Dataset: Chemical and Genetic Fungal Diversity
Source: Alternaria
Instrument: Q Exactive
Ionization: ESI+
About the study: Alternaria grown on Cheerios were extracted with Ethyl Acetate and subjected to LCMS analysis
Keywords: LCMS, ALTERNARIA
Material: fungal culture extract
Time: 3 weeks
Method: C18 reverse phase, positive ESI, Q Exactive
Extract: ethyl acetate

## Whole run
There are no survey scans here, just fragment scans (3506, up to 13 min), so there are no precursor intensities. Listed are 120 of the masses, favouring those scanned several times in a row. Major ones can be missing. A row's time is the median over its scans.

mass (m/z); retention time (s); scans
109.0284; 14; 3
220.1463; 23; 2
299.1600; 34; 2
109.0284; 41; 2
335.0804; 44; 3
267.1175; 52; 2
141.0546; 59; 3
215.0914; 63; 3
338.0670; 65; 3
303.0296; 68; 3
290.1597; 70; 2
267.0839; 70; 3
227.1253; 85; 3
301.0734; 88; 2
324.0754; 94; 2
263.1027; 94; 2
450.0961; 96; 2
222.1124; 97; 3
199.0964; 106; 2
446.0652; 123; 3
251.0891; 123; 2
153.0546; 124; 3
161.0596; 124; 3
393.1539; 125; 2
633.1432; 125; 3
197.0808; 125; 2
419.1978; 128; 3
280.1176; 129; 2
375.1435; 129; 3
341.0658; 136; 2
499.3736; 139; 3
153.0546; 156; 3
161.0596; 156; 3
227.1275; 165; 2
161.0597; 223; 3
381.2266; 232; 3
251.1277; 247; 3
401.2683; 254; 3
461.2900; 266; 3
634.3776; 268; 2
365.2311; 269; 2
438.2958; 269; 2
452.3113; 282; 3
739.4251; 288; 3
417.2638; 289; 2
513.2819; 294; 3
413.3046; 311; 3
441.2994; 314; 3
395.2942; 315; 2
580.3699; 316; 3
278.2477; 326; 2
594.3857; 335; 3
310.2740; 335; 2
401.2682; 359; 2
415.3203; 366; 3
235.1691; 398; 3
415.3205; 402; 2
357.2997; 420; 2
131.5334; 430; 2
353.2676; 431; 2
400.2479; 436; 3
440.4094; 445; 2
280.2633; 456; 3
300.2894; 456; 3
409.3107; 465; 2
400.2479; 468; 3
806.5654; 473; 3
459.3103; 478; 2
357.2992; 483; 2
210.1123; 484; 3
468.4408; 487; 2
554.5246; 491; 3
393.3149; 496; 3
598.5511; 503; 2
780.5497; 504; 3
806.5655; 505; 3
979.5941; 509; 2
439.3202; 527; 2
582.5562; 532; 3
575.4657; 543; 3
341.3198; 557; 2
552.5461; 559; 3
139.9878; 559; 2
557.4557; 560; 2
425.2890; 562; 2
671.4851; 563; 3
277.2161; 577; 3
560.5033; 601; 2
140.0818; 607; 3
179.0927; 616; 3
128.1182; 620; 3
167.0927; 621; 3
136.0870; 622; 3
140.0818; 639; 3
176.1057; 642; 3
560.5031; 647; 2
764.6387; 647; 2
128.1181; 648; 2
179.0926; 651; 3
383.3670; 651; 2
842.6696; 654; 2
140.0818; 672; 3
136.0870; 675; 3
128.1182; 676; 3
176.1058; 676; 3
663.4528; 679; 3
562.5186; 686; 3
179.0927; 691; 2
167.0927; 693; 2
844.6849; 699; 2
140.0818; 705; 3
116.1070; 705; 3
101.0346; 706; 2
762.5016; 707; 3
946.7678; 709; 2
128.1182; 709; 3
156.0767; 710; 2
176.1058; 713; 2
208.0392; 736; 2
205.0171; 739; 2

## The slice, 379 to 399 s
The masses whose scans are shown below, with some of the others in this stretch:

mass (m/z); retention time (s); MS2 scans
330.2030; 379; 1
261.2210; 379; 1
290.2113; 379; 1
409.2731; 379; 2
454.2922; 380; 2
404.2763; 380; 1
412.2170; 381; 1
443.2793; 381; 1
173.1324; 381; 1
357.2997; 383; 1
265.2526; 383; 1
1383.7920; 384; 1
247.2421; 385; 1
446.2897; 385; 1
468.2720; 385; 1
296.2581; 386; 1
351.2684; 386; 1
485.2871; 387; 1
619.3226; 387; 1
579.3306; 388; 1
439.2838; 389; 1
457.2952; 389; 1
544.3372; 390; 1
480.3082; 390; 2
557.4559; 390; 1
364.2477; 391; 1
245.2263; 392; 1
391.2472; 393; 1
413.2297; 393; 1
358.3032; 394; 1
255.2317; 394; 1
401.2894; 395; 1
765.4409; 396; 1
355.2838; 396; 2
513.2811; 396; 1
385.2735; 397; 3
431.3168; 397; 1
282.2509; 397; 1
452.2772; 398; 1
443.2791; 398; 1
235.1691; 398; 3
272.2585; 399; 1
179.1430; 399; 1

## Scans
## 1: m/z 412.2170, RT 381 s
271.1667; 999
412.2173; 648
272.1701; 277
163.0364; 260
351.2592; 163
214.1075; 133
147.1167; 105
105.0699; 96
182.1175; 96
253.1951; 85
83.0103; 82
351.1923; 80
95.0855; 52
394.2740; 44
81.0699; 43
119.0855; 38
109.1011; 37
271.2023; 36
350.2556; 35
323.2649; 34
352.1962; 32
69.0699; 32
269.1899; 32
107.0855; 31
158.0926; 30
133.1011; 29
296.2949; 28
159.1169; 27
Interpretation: Ion C23H32NaO5+, likely [M+Na]+ of C23H32O5; structure open. The selected precursor is its M+1 isotope peak.

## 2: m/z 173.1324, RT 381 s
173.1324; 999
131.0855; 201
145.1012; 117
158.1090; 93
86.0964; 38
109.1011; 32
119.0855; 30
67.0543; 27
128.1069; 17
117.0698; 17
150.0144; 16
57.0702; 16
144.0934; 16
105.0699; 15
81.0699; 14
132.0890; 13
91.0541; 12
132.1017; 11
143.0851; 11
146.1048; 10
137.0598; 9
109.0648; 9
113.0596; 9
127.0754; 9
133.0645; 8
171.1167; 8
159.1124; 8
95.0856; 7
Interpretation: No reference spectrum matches. No confident formula. Neutral losses: C2H4 to 145.1012, C3H6 to 131.0855. By mass alone: 145.1012 C11H13+, 143.0851 C11H11+, 131.0855 C10H11+, 119.0855 C9H11+, 117.0698 C9H9+, 105.0699 C8H9+, 91.0541 C7H7+, 81.0699 C6H9+, 67.0543 C5H7+.

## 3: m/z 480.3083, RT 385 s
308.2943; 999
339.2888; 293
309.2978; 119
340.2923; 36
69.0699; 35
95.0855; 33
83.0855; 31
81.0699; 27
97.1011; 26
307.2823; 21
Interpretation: [M+H]+ of LPE 18:1, C23H46NO7P.
Peaks:
- 308.2943 C20H38NO+
- 339.2888 C21H39O3+

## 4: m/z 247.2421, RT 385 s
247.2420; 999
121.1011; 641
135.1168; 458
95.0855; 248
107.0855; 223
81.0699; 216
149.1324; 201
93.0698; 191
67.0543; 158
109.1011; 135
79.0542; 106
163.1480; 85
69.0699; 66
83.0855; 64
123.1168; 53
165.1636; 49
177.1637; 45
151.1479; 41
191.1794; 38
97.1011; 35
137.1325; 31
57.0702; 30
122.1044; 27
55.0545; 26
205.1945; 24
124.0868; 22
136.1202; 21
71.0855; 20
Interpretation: Composition C18H31+; not identified further.
Peaks:
- 55.0545 C4H7+
- 57.0702 C4H9+
- 67.0543 C5H7+
- 69.0699 C5H9+
- 79.0542 C6H7+
- 81.0699 C6H9+
- 83.0855 C6H11+
- 93.0698 C7H9+
- 95.0855 C7H11+
- 97.1011 C7H13+
- 107.0855 C8H11+
- 109.1011 C8H13+
- 123.1168 C9H15+
- 135.1168 C10H15+
- 137.1325 C10H17+
- 149.1324 C11H17+ (loss of C7H14)
- 151.1479 C11H19+ (loss of C7H12)
- 163.1480 C12H19+ (loss of C6H12)
- 165.1636 C12H21+ (loss of C6H10)
- 177.1637 C13H21+ (loss of C5H10)
- 191.1794 C14H23+ (loss of C4H8)
- 247.2420 C18H31+ precursor

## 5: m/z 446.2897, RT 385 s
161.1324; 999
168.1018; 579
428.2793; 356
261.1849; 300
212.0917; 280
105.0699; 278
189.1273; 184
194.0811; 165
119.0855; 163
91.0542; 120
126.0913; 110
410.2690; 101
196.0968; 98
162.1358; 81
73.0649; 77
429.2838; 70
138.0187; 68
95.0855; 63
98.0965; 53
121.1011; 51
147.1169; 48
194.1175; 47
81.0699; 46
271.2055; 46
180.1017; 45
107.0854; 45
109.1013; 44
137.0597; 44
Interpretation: Composition C26H40NO5+; not identified further.
Peaks:
- 73.0649 C4H9O+
- 81.0699 C6H9+
- 91.0542 C7H7+
- 95.0855 C7H11+
- 98.0965 C6H12N+
- 105.0699 C8H9+
- 107.0854 C8H11+
- 109.1013 C8H13+
- 119.0855 C9H11+
- 126.0913 C7H12NO+
- 137.0597 C8H9O2+
- 138.0187 C6H4NO3+
- 147.1169 C11H15+
- 161.1324 C12H17+
- 168.1018 C9H14NO2+
- 180.1017 C10H14NO2+
- 189.1273 C13H17O+
- 194.0811 C10H12NO3+
- 194.1175 C11H16NO2+
- 196.0968 C10H14NO3+
- 212.0917 C10H14NO4+
- 261.1849 C17H25O2+
- 271.2055 C19H27O+
- 410.2690 C26H36NO3+ (loss of 2 H2O)
- 428.2793 C26H38NO4+ (loss of H2O)

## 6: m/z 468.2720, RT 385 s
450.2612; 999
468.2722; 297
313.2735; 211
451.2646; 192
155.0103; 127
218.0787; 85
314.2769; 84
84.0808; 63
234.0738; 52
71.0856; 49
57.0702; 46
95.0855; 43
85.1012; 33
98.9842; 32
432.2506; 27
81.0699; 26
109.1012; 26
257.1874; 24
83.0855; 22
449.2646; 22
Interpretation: Ion C26H39NNaO5+, likely [M+Na]+ of C26H39NO5; structure open.
Peaks:
- 57.0702 C4H9+
- 71.0856 C5H11+
- 84.0808 C5H10N+
- 95.0855 C7H11+
- 218.0787 C10H13NNaO3+
- 234.0738 C10H13NNaO4+
- 450.2612 C26H37NNaO4+ (loss of H2O)
- 468.2722 C26H39NNaO5+ precursor

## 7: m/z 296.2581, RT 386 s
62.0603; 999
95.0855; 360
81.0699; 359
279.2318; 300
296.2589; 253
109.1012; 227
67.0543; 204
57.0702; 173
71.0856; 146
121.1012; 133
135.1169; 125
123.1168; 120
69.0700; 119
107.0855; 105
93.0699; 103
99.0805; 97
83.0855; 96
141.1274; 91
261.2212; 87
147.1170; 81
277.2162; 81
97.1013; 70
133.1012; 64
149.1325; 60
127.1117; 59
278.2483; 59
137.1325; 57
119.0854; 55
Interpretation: Fragments are those of a N-acylethanolamine. Mass fits NAE 16:2, C18H33NO2, as [M+H]+.
Peaks:
- 57.0702 C4H9+
- 62.0603 C2H8NO+
- 67.0543 C5H7+
- 69.0700 C5H9+
- 71.0856 C5H11+
- 81.0699 C6H9+
- 83.0855 C6H11+
- 93.0699 C7H9+
- 95.0855 C7H11+
- 97.1013 C7H13+
- 99.0805 C6H11O+
- 107.0855 C8H11+
- 109.1012 C8H13+
- 119.0854 C9H11+
- 123.1168 C9H15+
- 127.1117 C8H15O+
- 133.1012 C10H13+
- 135.1169 C10H15+
- 137.1325 C10H17+
- 141.1274 C9H17O+
- 147.1170 C11H15+
- 149.1325 C11H17+
- 261.2212 C18H29O+ (loss of H2O + NH3)
- 278.2483 C18H32NO+ (loss of H2O)
- 279.2318 C18H31O2+ (loss of NH3)
- 296.2589 C18H34NO2+ precursor

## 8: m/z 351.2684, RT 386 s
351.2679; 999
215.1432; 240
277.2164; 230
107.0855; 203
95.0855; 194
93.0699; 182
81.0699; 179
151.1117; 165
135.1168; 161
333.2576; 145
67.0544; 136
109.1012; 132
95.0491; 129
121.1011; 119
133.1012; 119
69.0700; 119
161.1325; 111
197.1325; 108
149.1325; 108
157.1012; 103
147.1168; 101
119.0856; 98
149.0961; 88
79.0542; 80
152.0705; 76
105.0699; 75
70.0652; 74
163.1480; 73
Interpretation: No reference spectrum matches. No confident formula. Neutral losses: H2O to 333.2576. By mass alone: 163.1480 C12H19+, 161.1325 C12H17+, 157.1012 C12H13+, 151.1117 C10H15O+, 149.1325 C11H17+, 149.0961 C10H13O+, 147.1168 C11H15+, 135.1168 C10H15+, 133.1012 C10H13+, 119.0856 C9H11+, 109.1012 C8H13+, 107.0855 C8H11+, 105.0699 C8H9+, 95.0855 C7H11+, 95.0491 C6H7O+, 93.0699 C7H9+, 81.0699 C6H9+, 79.0542 C6H7+, 70.0652 C4H8N+, 69.0700 C5H9+, 67.0544 C5H7+. Commonly read as 70.0652 (proline immonium), though other structures fit.

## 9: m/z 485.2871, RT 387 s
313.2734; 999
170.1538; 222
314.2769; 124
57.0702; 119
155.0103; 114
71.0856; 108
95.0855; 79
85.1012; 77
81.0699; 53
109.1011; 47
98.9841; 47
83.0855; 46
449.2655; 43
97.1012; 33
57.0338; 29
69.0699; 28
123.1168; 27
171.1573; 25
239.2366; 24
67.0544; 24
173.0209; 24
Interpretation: Level 3: C22H45O9P | [M+H]+ | LPG 16:0 or isomer. Belongs to lysophosphatidylglycerol.
Peaks:
- 109.1011 C8H13+
- 155.0103 C3H8O5P+
- 173.0209 C3H10O6P+
- 239.2366 C16H31O+
- 313.2734 C19H37O3+
- 449.2655 C22H42O7P+ (loss of 2 H2O)

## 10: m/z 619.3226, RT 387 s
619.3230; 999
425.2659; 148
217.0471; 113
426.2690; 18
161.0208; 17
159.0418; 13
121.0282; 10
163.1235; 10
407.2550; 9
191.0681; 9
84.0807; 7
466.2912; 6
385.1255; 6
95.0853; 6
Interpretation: Ion C35H48NaO8+, likely [M+Na]+ of C35H48O8; structure open.
Peaks:
- 121.0282 C7H5O2+
- 159.0418 C8H8NaO2+
- 161.0208 C7H6NaO3+
- 191.0681 C9H12NaO3+
- 217.0471 C10H10NaO4+
- 385.1255 C19H22NaO7+
- 407.2550 C25H36NaO3+
- 425.2659 C25H38NaO4+
- 619.3230 C35H48NaO8+ precursor

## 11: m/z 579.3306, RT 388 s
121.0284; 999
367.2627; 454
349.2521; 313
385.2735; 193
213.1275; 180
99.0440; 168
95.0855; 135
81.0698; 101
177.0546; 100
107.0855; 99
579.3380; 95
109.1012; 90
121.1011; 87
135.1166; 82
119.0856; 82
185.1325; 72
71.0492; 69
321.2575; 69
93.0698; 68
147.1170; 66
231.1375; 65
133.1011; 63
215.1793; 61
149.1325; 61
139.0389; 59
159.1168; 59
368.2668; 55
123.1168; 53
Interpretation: Best ion formula, uncertain: C35H47O7+.
Peaks:
- 71.0492 C4H7O+
- 81.0698 C6H9+
- 93.0698 C7H9+
- 95.0855 C7H11+
- 99.0440 C5H7O2+
- 107.0855 C8H11+
- 109.1012 C8H13+
- 119.0856 C9H11+
- 121.0284 C7H5O2+
- 123.1168 C9H15+
- 133.1011 C10H13+
- 135.1166 C10H15+
- 139.0389 C7H7O3+
- 147.1170 C11H15+
- 149.1325 C11H17+
- 159.1168 C12H15+
- 177.0546 C10H9O3+
- 185.1325 C14H17+
- 213.1275 C15H17O+
- 215.1793 C16H23+
- 231.1375 C15H19O2+
- 321.2575 C24H33+
- 349.2521 C25H33O+
- 367.2627 C25H35O2+
- 385.2735 C25H37O3+
- 579.3380 C35H47O7+ precursor

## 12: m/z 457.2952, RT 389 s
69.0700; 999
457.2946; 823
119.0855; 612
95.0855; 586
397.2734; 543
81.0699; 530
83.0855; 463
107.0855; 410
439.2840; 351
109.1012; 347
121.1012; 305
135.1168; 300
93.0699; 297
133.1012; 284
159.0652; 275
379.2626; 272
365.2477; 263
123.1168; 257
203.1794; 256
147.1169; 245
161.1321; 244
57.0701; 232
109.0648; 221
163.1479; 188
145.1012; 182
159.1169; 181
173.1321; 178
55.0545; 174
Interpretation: Formula only (level 4): ion C28H41O5+; adduct uncertain.
Peaks:
- 55.0545 C4H7+
- 57.0701 C4H9+
- 69.0700 C5H9+
- 81.0699 C6H9+
- 83.0855 C6H11+
- 93.0699 C7H9+
- 95.0855 C7H11+
- 107.0855 C8H11+
- 109.0648 C7H9O+
- 109.1012 C8H13+
- 119.0855 C9H11+
- 123.1168 C9H15+
- 133.1012 C10H13+
- 135.1168 C10H15+
- 145.1012 C11H13+
- 147.1169 C11H15+
- 159.0652 C7H11O4+
- 159.1169 C12H15+
- 161.1321 C12H17+
- 163.1479 C12H19+
- 173.1321 C13H17+
- 203.1794 C15H23+
- 365.2477 C25H33O2+ (loss of C3H8O3)
- 379.2626 C26H35O2+ (loss of C2H6O3)
- 397.2734 C26H37O3+ (loss of C2H4O2)
- 439.2840 C28H39O4+ (loss of H2O)
- 457.2946 C28H41O5+ precursor

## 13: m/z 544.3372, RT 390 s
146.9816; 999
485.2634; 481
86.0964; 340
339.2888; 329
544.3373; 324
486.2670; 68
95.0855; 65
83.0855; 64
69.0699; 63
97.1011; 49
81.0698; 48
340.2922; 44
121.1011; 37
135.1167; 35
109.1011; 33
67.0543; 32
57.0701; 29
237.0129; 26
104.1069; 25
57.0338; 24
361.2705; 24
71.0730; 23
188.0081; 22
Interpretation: [M+Na]+ of LPC 18:1, C26H52NO7P.
Peaks:
- 69.0699 C5H9+
- 81.0698 C6H9+
- 83.0855 C6H11+
- 86.0964 C5H12N+
- 95.0855 C7H11+
- 97.1011 C7H13+
- 146.9816 C2H5NaO4P+
- 339.2888 C21H39O3+
- 485.2634 C23H43NaO7P+ (loss of C3H9N)
- 544.3373 C26H52NNaO7P+ precursor

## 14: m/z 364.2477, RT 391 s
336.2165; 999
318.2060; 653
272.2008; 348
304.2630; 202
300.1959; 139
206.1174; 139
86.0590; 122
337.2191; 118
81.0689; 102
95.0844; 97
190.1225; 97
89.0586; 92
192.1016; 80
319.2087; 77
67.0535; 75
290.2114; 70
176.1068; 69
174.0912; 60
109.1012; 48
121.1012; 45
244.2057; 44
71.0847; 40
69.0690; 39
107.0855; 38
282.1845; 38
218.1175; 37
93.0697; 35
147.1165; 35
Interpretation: Composition C21H34NO4+; not identified further.
Peaks:
- 67.0535 C5H7+
- 81.0689 C6H9+
- 109.1012 C8H13+
- 174.0912 C11H12NO+
- 176.1068 C11H14NO+
- 190.1225 C12H16NO+
- 192.1016 C11H14NO2+
- 206.1174 C12H16NO2+
- 244.2057 C17H26N+
- 272.2008 C18H26NO+ (loss of C3H8O3)
- 290.2114 C18H28NO2+ (loss of C3H6O2)
- 300.1959 C19H26NO2+
- 318.2060 C19H28NO3+ (loss of C2H6O)
- 336.2165 C19H30NO4+ (loss of C2H4)

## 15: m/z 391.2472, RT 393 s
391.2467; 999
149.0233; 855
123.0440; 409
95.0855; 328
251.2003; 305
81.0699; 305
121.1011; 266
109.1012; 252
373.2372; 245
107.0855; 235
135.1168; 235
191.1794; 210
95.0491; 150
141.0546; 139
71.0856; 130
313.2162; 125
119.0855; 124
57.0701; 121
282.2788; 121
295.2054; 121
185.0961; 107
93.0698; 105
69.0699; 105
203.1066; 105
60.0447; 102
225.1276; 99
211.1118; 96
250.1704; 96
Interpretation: Composition C23H35O5+; not identified further. Class: Prenol lipids.
Peaks:
- 57.0701 C4H9+
- 69.0699 C5H9+
- 71.0856 C5H11+
- 81.0699 C6H9+
- 93.0698 C7H9+
- 95.0491 C6H7O+
- 95.0855 C7H11+
- 107.0855 C8H11+
- 109.1012 C8H13+
- 119.0855 C9H11+
- 123.0440 C7H7O2+
- 135.1168 C10H15+
- 141.0546 C7H9O3+
- 149.0233 C8H5O3+
- 185.0961 C13H13O+
- 191.1794 C14H23+
- 203.1066 C13H15O2+
- 211.1118 C15H15O+
- 251.2003 C16H27O2+
- 295.2054 C21H27O+
- 313.2162 C21H29O2+ (loss of C2H6O3)
- 373.2372 C23H33O4+ (loss of H2O)
- 391.2467 C23H35O5+ precursor

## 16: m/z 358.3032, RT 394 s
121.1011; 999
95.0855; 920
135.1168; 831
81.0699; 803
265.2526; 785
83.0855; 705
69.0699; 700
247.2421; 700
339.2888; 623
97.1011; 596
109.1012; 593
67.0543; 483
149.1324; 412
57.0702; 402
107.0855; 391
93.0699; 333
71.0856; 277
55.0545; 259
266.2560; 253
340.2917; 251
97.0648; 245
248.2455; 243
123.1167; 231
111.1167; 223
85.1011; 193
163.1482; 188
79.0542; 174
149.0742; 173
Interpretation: Likely the lipid MG 18:1 (C21H40O4, [M+H]+). The selected precursor is its M+1 isotope peak.

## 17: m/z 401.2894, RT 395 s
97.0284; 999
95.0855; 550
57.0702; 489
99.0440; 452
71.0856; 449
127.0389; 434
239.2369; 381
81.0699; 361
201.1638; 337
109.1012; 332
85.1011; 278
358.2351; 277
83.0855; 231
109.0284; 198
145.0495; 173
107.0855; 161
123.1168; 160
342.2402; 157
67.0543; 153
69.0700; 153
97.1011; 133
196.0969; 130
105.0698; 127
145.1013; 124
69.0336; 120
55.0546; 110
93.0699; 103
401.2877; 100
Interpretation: Composition C22H41O6+; not identified further.
Peaks:
- 55.0546 C4H7+
- 57.0702 C4H9+
- 67.0543 C5H7+
- 69.0336 C4H5O+
- 69.0700 C5H9+
- 71.0856 C5H11+
- 81.0699 C6H9+
- 83.0855 C6H11+
- 85.1011 C6H13+
- 93.0699 C7H9+
- 95.0855 C7H11+
- 97.0284 C5H5O2+
- 97.1011 C7H13+
- 99.0440 C5H7O2+
- 105.0698 C8H9+
- 107.0855 C8H11+
- 109.0284 C6H5O2+
- 109.1012 C8H13+
- 123.1168 C9H15+
- 127.0389 C6H7O3+
- 145.0495 C6H9O4+
- 145.1013 C11H13+
- 201.1638 C15H21+
- 239.2369 C16H31O+
- 401.2877 C22H41O6+ precursor

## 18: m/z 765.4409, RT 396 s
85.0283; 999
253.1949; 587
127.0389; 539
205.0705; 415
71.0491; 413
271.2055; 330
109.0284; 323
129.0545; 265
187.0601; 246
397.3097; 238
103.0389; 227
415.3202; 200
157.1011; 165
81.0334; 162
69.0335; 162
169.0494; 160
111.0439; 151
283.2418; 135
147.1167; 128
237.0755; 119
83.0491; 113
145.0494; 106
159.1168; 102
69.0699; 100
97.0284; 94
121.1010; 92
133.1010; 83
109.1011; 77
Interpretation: Tentatively CC(=O)OCC1OC(OC2CCC3(C)C(=CCC4C3CCC3(C)C4CC4OC5(CCC(C)CO5)C(C)C43)C2)C(OC2OC(C)C(O)C(O)C2O)C(O)C1O or a related isomer (C41H64O13, [M+H]+). Class: Steroids and steroid derivatives.
Chance of each structure for C41H64O13 [M+H]+:
- 0.40 CC(=O)OCC1OC(OC2CCC3(C)C(=CCC4C3CCC3(C)C4CC4OC5(CCC(C)CO5)C(C)C43)C2)C(OC2OC(C)C(O)C(O)C2O)C(O)C1O
- 0.60 something else
Peaks:
- 69.0335 C4H5O+
- 69.0699 C5H9+
- 71.0491 C4H7O+
- 81.0334 C5H5O+
- 83.0491 C5H7O+
- 85.0283 C4H5O2+
- 97.0284 C5H5O2+
- 103.0389 C4H7O3+
- 109.0284 C6H5O2+
- 109.1011 C8H13+
- 111.0439 C6H7O2+
- 127.0389 C6H7O3+
- 129.0545 C6H9O3+
- 133.1010 C10H13+
- 145.0494 C6H9O4+
- 147.1167 C11H15+
- 157.1011 C12H13+
- 159.1168 C12H15+
- 169.0494 C8H9O4+
- 187.0601 C8H11O5+
- 205.0705 C8H13O6+
- 237.0755 C12H13O5+
- 253.1949 C19H25+
- 271.2055 C19H27O+
- 283.2418 C21H31+
- 397.3097 C27H41O2+
- 415.3202 C27H43O3+

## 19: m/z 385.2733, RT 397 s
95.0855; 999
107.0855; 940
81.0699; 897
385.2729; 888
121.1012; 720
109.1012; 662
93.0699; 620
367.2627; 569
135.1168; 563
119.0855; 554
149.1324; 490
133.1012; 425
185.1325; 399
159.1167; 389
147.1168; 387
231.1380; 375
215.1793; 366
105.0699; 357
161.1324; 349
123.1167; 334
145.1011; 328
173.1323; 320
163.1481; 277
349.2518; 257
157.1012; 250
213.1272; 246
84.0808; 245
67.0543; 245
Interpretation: Putatively terpestacin (C25H38O4, [M+H-H2O]+): C1=C(C)CCC=C(C)CCC(O)C(C)=CCC2C(C(C)CO)=C(O)C(=O)C2(C)C1. Belongs to Organic oxygen compounds / Organooxygen compounds.
Peaks:
- 81.0699 C6H9+
- 93.0699 C7H9+
- 95.0855 C7H11+
- 105.0699 C8H9+
- 107.0855 C8H11+
- 109.1012 C8H13+
- 119.0855 C9H11+
- 123.1167 C9H15+
- 133.1012 C10H13+
- 135.1168 C10H15+
- 145.1011 C11H13+
- 147.1168 C11H15+
- 149.1324 C11H17+
- 157.1012 C12H13+
- 159.1167 C12H15+
- 161.1324 C12H17+
- 163.1481 C12H19+
- 173.1323 C13H17+
- 185.1325 C14H17+
- 213.1272 C15H17O+
- 215.1793 C16H23+
- 231.1380 C15H19O2+
- 349.2518 C25H33O+ (loss of 2 H2O)
- 367.2627 C25H35O2+ (loss of H2O)
- 385.2729 C25H37O3+ precursor

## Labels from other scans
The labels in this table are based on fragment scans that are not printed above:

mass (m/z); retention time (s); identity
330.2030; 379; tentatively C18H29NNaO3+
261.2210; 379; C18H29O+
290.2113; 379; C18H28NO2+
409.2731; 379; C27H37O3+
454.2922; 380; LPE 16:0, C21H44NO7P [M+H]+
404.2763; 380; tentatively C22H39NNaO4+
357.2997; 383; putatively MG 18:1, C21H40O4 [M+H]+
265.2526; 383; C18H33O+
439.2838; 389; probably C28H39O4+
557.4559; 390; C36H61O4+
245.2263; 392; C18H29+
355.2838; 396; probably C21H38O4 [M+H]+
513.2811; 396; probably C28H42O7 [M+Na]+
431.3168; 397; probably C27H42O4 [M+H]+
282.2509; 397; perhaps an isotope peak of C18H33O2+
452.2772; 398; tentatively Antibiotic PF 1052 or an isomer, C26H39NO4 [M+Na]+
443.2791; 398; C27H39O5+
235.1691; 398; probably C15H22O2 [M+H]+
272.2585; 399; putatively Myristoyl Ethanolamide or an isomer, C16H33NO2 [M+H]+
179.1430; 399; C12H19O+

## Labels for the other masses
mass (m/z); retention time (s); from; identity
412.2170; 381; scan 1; perhaps an isotope peak of C23H32NaO5+
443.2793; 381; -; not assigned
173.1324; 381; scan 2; not assigned
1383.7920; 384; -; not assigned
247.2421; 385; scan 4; C18H31+
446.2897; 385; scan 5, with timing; probably [M+H]+ of the molecule that gives 468.2720 (C26H39NO5)
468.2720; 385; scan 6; probably C26H39NO5 [M+Na]+
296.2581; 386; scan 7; NAE 16:2, C18H33NO2 [M+H]+
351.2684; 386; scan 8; not assigned
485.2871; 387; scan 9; tentatively LPG 16:0 or an isomer, C22H45O9P [M+H]+
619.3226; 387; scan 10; probably C35H48O8 [M+Na]+
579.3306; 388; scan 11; tentatively C35H47O7+
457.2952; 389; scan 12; C28H41O5+
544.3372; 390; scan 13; LPC 18:1, C26H52NO7P [M+Na]+
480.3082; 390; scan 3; LPE 18:1, C23H46NO7P [M+H]+
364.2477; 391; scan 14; C21H34NO4+
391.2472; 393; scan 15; C23H35O5+
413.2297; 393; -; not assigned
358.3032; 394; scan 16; perhaps an isotope peak of C21H41O4+
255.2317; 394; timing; probably [M+H-NH3]+ of the molecule that gives 272.2585 (putatively Myristoyl Ethanolamide or an isomer)
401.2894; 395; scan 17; C22H41O6+
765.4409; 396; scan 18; tentatively CC(=O)OCC1OC(OC2CCC3(C)C(=CCC4C3CCC3(C)C4CC4OC5(CCC(C)CO5)C(C)C43)C2)C(OC2OC(C)C(O)C(O)C2O)C(O)C1O or an isomer, C41H64O13 [M+H]+
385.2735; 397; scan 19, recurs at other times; putatively terpestacin, C25H38O4 [M+H-H2O]+ (perhaps background, or a peak's tail)

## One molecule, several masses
- At 385 s, 2 masses probably come from one molecule, C26H39NO5: 468.2720 [M+Na]+ and 446.2897 [M+H]+.
- At 399 s, 2 masses probably come from one molecule, putatively Myristoyl Ethanolamide or an isomer (C16H33NO2): 272.2585 [M+H]+ and 255.2317 [M+H-NH3]+.